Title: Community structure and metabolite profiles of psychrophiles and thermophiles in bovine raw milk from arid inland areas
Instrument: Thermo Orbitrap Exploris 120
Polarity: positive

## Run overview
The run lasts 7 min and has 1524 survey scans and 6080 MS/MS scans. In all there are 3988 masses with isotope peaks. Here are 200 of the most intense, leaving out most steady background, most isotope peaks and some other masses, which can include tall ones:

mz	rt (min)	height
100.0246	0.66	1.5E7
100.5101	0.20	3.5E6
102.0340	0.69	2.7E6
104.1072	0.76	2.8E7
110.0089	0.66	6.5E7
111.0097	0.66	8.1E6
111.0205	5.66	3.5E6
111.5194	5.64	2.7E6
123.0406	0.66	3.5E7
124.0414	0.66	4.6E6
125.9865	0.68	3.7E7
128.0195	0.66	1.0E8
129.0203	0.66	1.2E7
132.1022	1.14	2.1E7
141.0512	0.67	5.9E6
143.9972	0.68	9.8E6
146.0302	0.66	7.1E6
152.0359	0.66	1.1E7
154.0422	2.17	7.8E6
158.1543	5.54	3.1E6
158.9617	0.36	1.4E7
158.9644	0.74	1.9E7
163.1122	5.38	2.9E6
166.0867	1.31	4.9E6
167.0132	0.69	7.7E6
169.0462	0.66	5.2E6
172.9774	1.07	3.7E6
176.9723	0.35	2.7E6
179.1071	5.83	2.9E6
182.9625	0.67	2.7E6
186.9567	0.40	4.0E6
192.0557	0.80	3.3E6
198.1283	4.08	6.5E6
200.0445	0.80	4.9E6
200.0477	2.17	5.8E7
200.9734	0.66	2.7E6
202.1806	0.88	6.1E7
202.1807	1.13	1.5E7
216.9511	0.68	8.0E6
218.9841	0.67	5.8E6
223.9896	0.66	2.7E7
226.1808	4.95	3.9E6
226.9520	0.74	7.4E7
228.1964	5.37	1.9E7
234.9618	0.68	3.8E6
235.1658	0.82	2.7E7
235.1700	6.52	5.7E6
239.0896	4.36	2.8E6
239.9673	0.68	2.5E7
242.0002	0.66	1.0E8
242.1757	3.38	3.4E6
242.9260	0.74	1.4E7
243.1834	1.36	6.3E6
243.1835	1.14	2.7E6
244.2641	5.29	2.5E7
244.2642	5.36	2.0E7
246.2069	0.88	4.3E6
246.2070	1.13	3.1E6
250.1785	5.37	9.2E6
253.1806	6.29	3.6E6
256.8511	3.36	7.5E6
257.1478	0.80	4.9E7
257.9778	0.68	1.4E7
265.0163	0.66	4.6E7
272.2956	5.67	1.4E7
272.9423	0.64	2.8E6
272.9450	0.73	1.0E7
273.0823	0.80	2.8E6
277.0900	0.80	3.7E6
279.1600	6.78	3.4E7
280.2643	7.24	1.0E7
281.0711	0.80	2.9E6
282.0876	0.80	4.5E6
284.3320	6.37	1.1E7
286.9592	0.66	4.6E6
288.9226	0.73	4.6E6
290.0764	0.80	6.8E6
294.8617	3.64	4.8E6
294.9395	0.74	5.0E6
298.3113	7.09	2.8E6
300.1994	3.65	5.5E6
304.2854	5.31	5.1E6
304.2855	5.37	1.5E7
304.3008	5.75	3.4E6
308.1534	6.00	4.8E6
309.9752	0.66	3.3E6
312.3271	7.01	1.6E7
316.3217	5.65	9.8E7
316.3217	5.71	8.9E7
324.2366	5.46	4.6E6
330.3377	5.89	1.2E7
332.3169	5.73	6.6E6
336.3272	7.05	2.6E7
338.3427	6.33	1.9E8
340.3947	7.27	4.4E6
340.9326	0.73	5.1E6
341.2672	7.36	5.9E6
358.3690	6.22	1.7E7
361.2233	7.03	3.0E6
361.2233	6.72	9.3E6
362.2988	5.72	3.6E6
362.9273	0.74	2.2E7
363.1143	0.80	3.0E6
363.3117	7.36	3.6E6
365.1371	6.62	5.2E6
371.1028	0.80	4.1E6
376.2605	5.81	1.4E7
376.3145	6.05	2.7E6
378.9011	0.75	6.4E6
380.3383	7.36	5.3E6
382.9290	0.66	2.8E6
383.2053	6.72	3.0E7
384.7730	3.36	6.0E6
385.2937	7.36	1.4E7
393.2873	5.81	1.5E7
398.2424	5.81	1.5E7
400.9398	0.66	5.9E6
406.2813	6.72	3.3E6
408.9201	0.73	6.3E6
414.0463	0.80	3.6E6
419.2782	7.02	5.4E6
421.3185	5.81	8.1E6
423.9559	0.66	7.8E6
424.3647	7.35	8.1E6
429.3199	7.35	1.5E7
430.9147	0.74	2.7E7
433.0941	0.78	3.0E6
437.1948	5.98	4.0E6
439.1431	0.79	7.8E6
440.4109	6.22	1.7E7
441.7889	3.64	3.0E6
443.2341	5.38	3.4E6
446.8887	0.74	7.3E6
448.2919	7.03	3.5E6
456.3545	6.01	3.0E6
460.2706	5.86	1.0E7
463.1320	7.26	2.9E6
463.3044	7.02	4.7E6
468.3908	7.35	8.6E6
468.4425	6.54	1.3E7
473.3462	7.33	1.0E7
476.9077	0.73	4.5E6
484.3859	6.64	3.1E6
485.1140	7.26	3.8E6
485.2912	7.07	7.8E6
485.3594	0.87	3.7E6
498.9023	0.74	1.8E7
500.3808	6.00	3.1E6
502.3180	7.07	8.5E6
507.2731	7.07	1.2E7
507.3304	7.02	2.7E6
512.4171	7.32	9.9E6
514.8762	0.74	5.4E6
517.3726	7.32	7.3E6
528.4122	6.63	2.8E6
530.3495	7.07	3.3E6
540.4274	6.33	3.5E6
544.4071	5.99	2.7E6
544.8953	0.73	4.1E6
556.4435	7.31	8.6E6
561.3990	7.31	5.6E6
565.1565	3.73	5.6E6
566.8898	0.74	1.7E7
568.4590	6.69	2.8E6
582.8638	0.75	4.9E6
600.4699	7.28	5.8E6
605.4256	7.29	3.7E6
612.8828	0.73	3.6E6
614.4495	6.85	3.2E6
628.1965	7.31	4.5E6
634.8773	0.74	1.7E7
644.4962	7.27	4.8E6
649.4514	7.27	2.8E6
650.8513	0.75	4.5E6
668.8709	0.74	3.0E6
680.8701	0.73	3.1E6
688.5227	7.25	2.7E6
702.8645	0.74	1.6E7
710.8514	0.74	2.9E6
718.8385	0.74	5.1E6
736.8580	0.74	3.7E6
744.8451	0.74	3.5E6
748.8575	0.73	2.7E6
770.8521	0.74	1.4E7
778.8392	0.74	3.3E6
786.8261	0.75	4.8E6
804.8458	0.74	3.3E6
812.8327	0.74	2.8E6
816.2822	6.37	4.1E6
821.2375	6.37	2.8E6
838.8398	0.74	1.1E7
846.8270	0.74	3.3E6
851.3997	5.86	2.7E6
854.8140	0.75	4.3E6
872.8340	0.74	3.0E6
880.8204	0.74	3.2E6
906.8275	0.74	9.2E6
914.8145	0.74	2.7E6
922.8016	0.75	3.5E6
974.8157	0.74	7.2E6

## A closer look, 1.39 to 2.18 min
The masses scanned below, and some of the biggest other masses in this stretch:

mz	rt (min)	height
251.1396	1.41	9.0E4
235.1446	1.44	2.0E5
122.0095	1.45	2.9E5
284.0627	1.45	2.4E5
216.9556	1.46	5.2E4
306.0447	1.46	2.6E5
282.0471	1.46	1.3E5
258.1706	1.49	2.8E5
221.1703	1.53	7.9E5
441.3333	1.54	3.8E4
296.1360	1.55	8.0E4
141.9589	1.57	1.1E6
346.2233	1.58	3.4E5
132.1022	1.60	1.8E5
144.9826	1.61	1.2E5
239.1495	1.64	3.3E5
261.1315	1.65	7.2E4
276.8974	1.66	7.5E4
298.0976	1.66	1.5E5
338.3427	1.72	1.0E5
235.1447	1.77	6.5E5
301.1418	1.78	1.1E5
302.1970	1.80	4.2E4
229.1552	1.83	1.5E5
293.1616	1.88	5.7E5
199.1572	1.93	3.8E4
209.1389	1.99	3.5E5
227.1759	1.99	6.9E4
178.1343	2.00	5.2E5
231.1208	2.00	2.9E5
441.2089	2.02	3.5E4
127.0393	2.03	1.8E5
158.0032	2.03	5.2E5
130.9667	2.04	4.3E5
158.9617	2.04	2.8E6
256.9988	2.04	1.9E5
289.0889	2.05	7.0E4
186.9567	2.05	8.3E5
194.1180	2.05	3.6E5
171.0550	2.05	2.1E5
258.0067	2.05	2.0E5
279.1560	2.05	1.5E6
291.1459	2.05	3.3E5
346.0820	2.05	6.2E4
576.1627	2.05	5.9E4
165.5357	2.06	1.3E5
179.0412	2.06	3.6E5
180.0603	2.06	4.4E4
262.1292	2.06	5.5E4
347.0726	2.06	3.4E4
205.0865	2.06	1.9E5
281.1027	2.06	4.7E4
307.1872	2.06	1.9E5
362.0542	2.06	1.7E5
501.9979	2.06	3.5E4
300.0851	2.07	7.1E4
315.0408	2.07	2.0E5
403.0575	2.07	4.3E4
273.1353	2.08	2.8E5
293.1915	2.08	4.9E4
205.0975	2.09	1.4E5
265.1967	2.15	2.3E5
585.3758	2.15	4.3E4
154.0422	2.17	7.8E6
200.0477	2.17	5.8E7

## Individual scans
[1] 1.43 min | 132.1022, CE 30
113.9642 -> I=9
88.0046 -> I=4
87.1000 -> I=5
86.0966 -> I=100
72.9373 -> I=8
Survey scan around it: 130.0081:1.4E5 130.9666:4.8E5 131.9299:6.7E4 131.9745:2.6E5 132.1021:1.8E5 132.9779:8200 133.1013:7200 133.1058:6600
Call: [M+H]+ of C6H13NO2; a weak lead is Isoleucine, CCC(C)C(N)C(=O)O or something close to it. The spectrum may be mixed.
Peak assignments:
- 86.0966 C5H12N+ loss of CH2O2

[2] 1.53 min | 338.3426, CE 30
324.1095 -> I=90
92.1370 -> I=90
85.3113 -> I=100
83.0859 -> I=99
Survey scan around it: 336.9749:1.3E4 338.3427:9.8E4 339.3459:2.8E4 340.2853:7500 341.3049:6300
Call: The ion is C22H44NO+. This scan alone may not settle the call. Some main peaks are unassigned, so the spectrum may be mixed.

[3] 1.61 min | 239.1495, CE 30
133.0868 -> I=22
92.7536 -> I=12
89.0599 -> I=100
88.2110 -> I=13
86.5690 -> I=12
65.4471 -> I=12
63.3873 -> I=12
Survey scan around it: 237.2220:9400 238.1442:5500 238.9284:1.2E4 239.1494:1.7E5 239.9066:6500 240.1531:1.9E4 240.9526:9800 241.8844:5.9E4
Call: Tentatively pentaethylene glycol, OCCOCCOCCOCCOCCO (C10H22O6, [M+H]+). This scan alone may not settle the call.
Peak assignments:
- 89.0599 C4H9O2+ loss of C6H14O4
- 133.0868 C6H13O3+ loss of C4H10O3
Possible structures for C10H22O6 [M+H]+ (probability):
- pentaethylene glycol, OCCOCCOCCOCCOCCO (0.55)
- something else (0.45)

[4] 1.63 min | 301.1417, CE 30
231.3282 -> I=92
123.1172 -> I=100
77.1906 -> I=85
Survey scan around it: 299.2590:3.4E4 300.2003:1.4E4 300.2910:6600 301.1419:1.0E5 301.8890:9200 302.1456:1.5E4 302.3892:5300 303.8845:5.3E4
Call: The ion is C16H22NaO4+. This ion alone may not settle the call. Some main peaks are unassigned, so the spectrum may be mixed.

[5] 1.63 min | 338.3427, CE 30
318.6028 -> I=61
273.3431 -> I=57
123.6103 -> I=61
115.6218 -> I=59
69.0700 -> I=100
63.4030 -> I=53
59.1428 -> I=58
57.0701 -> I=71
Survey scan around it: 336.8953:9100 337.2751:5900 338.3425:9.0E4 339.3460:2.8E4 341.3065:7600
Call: The ion is C22H44NO+. Some main peaks are unassigned, so the spectrum may be mixed.

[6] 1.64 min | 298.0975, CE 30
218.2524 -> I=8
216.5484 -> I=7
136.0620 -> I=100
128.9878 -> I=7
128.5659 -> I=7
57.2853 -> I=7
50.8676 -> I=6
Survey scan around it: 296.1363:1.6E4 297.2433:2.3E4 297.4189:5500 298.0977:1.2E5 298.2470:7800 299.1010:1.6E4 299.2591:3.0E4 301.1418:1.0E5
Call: [M+H]+ of C11H15N5O3S; a weak lead is 5'-methylthioadenosine, CSCC1OC(n2cnc3c(N)ncnc32)C(O)C1O or something close to it.
Peak assignments:
- 136.0620 C5H6N5+ loss of C6H10O3S
Possible structures for C11H15N5O3S [M+H]+ (probability):
- 5'-methylthioadenosine, CSCC1OC(n2cnc3c(N)ncnc32)C(O)C1O (0.11)
- something else (0.89)

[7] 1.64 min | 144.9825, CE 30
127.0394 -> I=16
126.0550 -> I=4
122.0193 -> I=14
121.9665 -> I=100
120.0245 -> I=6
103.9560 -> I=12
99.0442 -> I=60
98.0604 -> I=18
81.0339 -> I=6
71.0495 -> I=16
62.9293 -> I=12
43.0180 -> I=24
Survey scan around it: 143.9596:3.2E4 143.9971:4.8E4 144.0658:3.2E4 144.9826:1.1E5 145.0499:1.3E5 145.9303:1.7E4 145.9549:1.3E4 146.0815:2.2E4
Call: Reads as inorganic or metal-containing ion. This scan alone may not settle the call. The spectrum may be mixed.

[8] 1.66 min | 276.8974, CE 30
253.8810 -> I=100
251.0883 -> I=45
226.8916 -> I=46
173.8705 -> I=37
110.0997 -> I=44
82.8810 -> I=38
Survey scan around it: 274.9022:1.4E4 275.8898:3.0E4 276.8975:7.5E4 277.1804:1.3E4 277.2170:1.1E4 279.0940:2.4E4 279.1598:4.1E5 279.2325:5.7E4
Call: Reads as inorganic or metal-containing ion.

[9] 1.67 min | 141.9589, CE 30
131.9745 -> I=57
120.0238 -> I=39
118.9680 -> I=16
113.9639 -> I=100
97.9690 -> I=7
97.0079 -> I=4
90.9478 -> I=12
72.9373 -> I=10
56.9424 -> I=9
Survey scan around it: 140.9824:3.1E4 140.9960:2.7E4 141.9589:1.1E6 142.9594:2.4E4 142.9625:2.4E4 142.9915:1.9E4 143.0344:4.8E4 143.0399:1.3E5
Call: Reads as inorganic or metal-containing ion.

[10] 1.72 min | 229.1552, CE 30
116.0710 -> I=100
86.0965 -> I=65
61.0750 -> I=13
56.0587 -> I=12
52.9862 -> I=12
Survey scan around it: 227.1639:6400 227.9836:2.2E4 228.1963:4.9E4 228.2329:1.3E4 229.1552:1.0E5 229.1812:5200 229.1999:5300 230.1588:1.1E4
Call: [M+H]+ of C11H20N2O3; a weak lead is H-Ile-Pro-OH, CCC(C)C(N)C(=O)N1CCCC1C(=O)O or something close to it.
Peak assignments:
- 86.0965 C5H12N+ loss of C6H9NO3
- 116.0710 C5H10NO2+ loss of C6H11NO
Possible structures for C11H20N2O3 [M+H]+ (probability):
- H-Ile-Pro-OH, CCC(C)C(N)C(=O)N1CCCC1C(=O)O (0.30)
- Leucylproline, CC(C)CC(N)C(=O)N1CCCC1C(=O)O (0.12)
- something else (0.58)

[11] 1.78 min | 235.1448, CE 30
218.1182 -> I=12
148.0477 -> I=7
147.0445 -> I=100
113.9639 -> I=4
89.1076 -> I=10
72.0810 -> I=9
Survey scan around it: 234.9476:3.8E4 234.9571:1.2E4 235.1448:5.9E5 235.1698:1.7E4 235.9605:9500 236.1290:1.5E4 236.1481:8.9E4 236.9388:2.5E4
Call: Likely Coumaroyl putrescin, NCCCCNC(=O)C=Cc1ccc(O)cc1 (C13H18N2O2, [M+H]+). Likely class: Cinnamic acids and derivatives.
Peak assignments:
- 72.0810 C4H10N+ (piece *CCCCN)
- 89.1076 C4H13N2+ (piece *NCCCCN)
- 147.0445 C9H7O2+ coumaroyl acylium
- 218.1182 C13H16NO2+ loss of NH3
Possible structures for C13H18N2O2 [M+H]+ (probability):
- Coumaroyl putrescin, NCCCCNC(=O)C=Cc1ccc(O)cc1 (0.88)
- something else (0.12)

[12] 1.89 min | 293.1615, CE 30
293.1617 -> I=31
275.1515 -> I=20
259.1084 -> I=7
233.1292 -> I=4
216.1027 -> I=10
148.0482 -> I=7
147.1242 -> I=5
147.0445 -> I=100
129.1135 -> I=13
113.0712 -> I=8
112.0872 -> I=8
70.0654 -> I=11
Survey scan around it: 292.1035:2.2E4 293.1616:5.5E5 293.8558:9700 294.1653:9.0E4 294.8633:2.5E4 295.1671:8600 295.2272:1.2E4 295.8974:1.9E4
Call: [M+H]+ of C14H20N4O3; a weak lead is N=C(N)NCC(O)CCNC(=O)C=Cc1ccc(O)cc1 or something close to it.
Peak assignments:
- 70.0654 C4H8N+
- 112.0872 C5H10N3+ loss of C9H11NO3
- 113.0712 C5H9N2O+ loss of C9H12N2O2
- 129.1135 C5H13N4+ loss of C9H8O3
- 147.0445 C9H7O2+ loss of C5H14N4O
- 147.1242 C5H15N4O+ loss of C9H6O2
- 216.1027 C13H14NO2+ loss of CH7N3O
- 233.1292 C13H17N2O2+ loss of CH4N2O
- 275.1515 C14H19N4O2+ loss of H2O
- 293.1617 precursor
Possible structures for C14H20N4O3 [M+H]+ (probability):
- N=C(N)NCC(O)CCNC(=O)C=Cc1ccc(O)cc1 (0.34)
- NC(N)=NCCC(O)CNC(=O)C=Cc1ccc(O)cc1 (0.16)
- something else (0.50)

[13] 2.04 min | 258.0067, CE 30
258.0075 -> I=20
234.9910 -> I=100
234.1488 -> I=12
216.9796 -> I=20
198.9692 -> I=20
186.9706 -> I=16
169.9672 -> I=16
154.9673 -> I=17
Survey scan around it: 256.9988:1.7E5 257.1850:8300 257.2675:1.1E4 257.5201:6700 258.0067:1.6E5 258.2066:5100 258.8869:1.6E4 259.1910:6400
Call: Reads as inorganic or metal-containing ion.

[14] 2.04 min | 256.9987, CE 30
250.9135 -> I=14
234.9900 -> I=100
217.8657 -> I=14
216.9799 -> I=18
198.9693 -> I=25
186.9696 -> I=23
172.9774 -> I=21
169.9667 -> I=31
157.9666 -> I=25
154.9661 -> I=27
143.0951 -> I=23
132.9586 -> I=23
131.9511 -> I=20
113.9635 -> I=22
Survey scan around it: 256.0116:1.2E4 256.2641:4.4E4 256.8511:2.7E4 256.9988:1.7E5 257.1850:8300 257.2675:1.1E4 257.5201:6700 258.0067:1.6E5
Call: Reads as inorganic or metal-containing ion.

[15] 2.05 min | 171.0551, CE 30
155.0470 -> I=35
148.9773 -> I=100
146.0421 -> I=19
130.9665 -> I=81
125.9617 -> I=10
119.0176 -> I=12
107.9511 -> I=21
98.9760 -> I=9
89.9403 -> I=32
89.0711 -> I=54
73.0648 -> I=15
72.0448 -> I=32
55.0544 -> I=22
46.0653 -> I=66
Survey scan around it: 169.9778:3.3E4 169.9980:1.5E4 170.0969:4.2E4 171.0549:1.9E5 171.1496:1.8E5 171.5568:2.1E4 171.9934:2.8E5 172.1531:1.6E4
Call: Small ions: 89.0711 C3H9N2O+, 55.0544 C4H7+, 46.0653 C2H8N+. No confident formula. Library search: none. The spectrum may be mixed.

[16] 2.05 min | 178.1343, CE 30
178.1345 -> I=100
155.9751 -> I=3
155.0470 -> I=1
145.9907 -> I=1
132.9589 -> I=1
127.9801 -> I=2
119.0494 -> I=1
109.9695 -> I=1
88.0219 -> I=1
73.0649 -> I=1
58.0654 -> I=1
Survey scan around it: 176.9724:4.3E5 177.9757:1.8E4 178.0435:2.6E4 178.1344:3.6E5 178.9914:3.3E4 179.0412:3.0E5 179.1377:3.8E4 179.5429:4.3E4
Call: Small ions: 58.0654 C3H8N+. No confident formula. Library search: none.

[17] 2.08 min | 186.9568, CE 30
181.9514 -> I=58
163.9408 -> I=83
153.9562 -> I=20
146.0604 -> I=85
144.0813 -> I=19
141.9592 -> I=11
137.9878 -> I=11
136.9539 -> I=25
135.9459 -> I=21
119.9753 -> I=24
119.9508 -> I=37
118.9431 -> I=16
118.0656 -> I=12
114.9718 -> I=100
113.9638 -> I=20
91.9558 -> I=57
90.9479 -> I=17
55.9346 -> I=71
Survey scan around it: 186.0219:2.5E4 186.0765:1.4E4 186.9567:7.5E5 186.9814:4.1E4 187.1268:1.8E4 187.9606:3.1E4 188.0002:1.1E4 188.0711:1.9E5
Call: Reads as inorganic or metal-containing ion.

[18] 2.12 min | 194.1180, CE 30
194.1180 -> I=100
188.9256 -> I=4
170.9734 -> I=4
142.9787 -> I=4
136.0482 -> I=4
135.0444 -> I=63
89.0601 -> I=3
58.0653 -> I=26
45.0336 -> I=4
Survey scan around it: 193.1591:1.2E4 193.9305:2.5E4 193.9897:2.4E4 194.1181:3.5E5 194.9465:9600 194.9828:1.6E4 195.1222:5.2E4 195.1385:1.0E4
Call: Tentatively (4-carboxyphenyl)methyl-trimethylazanium, C[N+](C)(C)Cc1ccc(C(=O)O)cc1 (C11H16NO2, [M]+).
Peak assignments:
- 45.0336 C2H5O+ loss of C9H11NO
- 58.0653 C3H8N+ loss of C8H8O2
- 135.0444 C8H7O2+ loss of C3H9N
- 194.1180 precursor
Possible structures for C11H16NO2 [M]+ (probability):
- (4-carboxyphenyl)methyl-trimethylazanium, C[N+](C)(C)Cc1ccc(C(=O)O)cc1 (0.55)
- (3-carboxyphenyl)methyl-trimethylazanium, C[N+](C)(C)Cc1cccc(C(=O)O)c1 (0.06)
- something else (0.39)

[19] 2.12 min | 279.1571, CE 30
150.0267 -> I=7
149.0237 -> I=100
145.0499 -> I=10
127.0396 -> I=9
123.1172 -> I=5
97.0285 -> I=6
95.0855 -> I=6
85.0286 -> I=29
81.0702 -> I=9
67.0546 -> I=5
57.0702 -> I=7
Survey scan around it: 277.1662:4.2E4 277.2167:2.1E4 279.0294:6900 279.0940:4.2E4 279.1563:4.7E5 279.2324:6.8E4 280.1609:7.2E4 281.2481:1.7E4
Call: Ion formula probably C14H24NaO4+. The call may need more than this one scan.

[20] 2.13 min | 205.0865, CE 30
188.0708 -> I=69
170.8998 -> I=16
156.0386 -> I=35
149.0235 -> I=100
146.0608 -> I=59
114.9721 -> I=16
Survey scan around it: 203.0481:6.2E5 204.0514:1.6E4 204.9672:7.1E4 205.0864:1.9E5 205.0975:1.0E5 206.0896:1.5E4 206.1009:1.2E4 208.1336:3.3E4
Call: The ion is C12H13O3+. This scan alone may not settle the call. Some main peaks are unassigned, so the spectrum may be mixed.

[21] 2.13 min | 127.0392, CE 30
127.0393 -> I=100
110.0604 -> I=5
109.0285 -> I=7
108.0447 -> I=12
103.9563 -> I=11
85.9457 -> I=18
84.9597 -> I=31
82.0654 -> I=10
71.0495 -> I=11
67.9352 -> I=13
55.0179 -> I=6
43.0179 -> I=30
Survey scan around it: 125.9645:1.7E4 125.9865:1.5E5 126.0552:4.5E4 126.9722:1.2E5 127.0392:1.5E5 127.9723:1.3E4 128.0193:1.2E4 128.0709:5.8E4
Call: The ion is C6H7O3+.

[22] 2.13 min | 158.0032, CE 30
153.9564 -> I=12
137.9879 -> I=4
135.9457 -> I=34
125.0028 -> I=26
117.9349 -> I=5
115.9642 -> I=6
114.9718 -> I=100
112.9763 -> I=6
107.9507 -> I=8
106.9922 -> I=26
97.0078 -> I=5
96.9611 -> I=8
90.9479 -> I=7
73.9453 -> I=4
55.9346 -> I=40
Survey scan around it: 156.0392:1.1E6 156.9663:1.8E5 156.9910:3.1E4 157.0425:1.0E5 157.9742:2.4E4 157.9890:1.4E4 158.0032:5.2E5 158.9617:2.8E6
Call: Reads as inorganic or metal-containing ion.

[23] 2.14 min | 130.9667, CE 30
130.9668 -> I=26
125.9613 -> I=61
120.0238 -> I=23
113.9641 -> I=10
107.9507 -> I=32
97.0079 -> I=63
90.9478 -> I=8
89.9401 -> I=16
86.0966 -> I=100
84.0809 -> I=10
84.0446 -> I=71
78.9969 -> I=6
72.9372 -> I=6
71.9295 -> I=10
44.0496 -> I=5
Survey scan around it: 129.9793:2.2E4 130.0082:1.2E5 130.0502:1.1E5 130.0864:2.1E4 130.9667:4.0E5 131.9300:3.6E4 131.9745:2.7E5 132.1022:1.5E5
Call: No confident formula. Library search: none.

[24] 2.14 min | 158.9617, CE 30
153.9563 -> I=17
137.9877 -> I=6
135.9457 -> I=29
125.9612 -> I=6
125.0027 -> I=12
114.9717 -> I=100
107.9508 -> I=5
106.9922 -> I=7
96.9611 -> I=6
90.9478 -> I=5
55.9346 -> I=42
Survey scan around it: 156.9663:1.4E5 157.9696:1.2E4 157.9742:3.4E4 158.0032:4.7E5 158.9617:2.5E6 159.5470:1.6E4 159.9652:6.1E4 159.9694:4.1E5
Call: Reads as salt cluster ion.

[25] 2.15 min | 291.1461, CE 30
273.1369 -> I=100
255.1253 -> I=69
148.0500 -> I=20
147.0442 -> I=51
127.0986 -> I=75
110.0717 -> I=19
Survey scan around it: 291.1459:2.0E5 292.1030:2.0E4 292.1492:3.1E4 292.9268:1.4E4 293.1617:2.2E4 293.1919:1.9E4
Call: Ion formula probably C14H19N4O3+.
Peak assignments:
- 110.0717 C5H8N3+ loss of C9H11NO3
- 127.0986 C5H11N4+ loss of C9H8O3
- 147.0442 C9H7O2+ loss of C5H12N4O
- 255.1253 C14H15N4O+ loss of 2 H2O

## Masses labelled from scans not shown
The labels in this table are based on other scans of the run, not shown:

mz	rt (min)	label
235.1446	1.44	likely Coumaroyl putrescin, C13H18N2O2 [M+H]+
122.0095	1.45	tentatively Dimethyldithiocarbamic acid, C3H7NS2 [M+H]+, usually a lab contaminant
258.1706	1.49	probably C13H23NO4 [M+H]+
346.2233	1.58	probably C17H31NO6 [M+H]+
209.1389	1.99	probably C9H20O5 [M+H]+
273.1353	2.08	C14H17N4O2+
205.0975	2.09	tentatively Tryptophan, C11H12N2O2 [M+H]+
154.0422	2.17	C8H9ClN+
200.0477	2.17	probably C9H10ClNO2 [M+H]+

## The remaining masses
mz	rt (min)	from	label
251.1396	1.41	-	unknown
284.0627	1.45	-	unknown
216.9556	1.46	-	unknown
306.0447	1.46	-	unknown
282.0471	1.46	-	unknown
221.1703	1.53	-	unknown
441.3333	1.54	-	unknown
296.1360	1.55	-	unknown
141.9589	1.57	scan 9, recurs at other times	probably an inorganic or metal-containing ion (perhaps background, or a peak's tail)
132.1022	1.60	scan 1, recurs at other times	tentatively Isoleucine or an isomer, C6H13NO2 [M+H]+ (the spectrum may be mixed) (perhaps background, or a peak's tail)
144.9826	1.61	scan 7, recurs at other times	probably an inorganic or metal-containing ion (perhaps background, or a peak's tail)
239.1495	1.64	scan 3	tentatively pentaethylene glycol, C10H22O6 [M+H]+, usually a lab contaminant
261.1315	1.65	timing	probably [M+Na]+ of the molecule that gives 239.1495 (tentatively pentaethylene glycol), usually a lab contaminant
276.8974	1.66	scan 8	probably an inorganic or metal-containing ion
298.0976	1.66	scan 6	tentatively 5'-methylthioadenosine or an isomer, C11H15N5O3S [M+H]+
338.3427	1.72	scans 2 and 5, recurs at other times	probably C22H44NO+ (the spectrum may be mixed) (perhaps background, or a peak's tail)
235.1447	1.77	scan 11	likely Coumaroyl putrescin, C13H18N2O2 [M+H]+
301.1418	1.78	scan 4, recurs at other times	probably C16H22NaO4+ (the spectrum may be mixed) (perhaps background, or a peak's tail)
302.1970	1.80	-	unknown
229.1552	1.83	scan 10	tentatively H-Ile-Pro-OH or an isomer, C11H20N2O3 [M+H]+
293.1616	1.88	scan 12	tentatively N=C(N)NCC(O)CCNC(=O)C=Cc1ccc(O)cc1 or an isomer, C14H20N4O3 [M+H]+
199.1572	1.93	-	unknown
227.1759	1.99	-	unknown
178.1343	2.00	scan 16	unknown
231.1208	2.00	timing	probably [M+Na]+ of the molecule that gives 209.1389 (C9H20O5)
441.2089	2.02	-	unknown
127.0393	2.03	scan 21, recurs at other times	probably C6H7O3+ (perhaps background, or a peak's tail)
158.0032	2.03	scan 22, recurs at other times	probably an inorganic or metal-containing ion (perhaps background, or a peak's tail)
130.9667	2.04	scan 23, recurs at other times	unknown (perhaps background, or a peak's tail)
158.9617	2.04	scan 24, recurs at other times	probably a salt cluster ion (perhaps background, or a peak's tail)
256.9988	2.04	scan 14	probably an inorganic or metal-containing ion
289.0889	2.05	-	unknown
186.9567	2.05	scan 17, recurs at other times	probably an inorganic or metal-containing ion (perhaps background, or a peak's tail)
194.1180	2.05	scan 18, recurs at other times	tentatively (4-carboxyphenyl)methyl-trimethylazanium, C11H16NO2 [M]+, usually a lab contaminant (perhaps background, or a peak's tail)
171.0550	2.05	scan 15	unknown
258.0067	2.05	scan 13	probably an inorganic or metal-containing ion
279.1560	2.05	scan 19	tentatively C14H24NaO4+
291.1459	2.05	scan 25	tentatively C14H19N4O3+
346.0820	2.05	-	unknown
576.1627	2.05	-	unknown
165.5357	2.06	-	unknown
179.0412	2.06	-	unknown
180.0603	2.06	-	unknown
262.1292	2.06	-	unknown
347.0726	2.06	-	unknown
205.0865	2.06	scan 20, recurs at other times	probably C12H13O3+ (the spectrum may be mixed) (perhaps background, or a peak's tail)
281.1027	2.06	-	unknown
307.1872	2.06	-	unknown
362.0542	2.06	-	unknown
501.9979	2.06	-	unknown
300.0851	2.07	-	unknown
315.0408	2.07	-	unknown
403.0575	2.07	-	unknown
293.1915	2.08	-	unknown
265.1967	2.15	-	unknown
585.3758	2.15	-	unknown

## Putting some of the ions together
- At 1.64 min, 2 masses probably come from one molecule, tentatively pentaethylene glycol (C10H22O6), usually a lab contaminant: 239.1495 [M+H]+ and 261.1315 [M+Na]+.
- At 1.99 min, 2 masses probably come from one molecule, C9H20O5: 209.1389 [M+H]+ and 231.1208 [M+Na]+.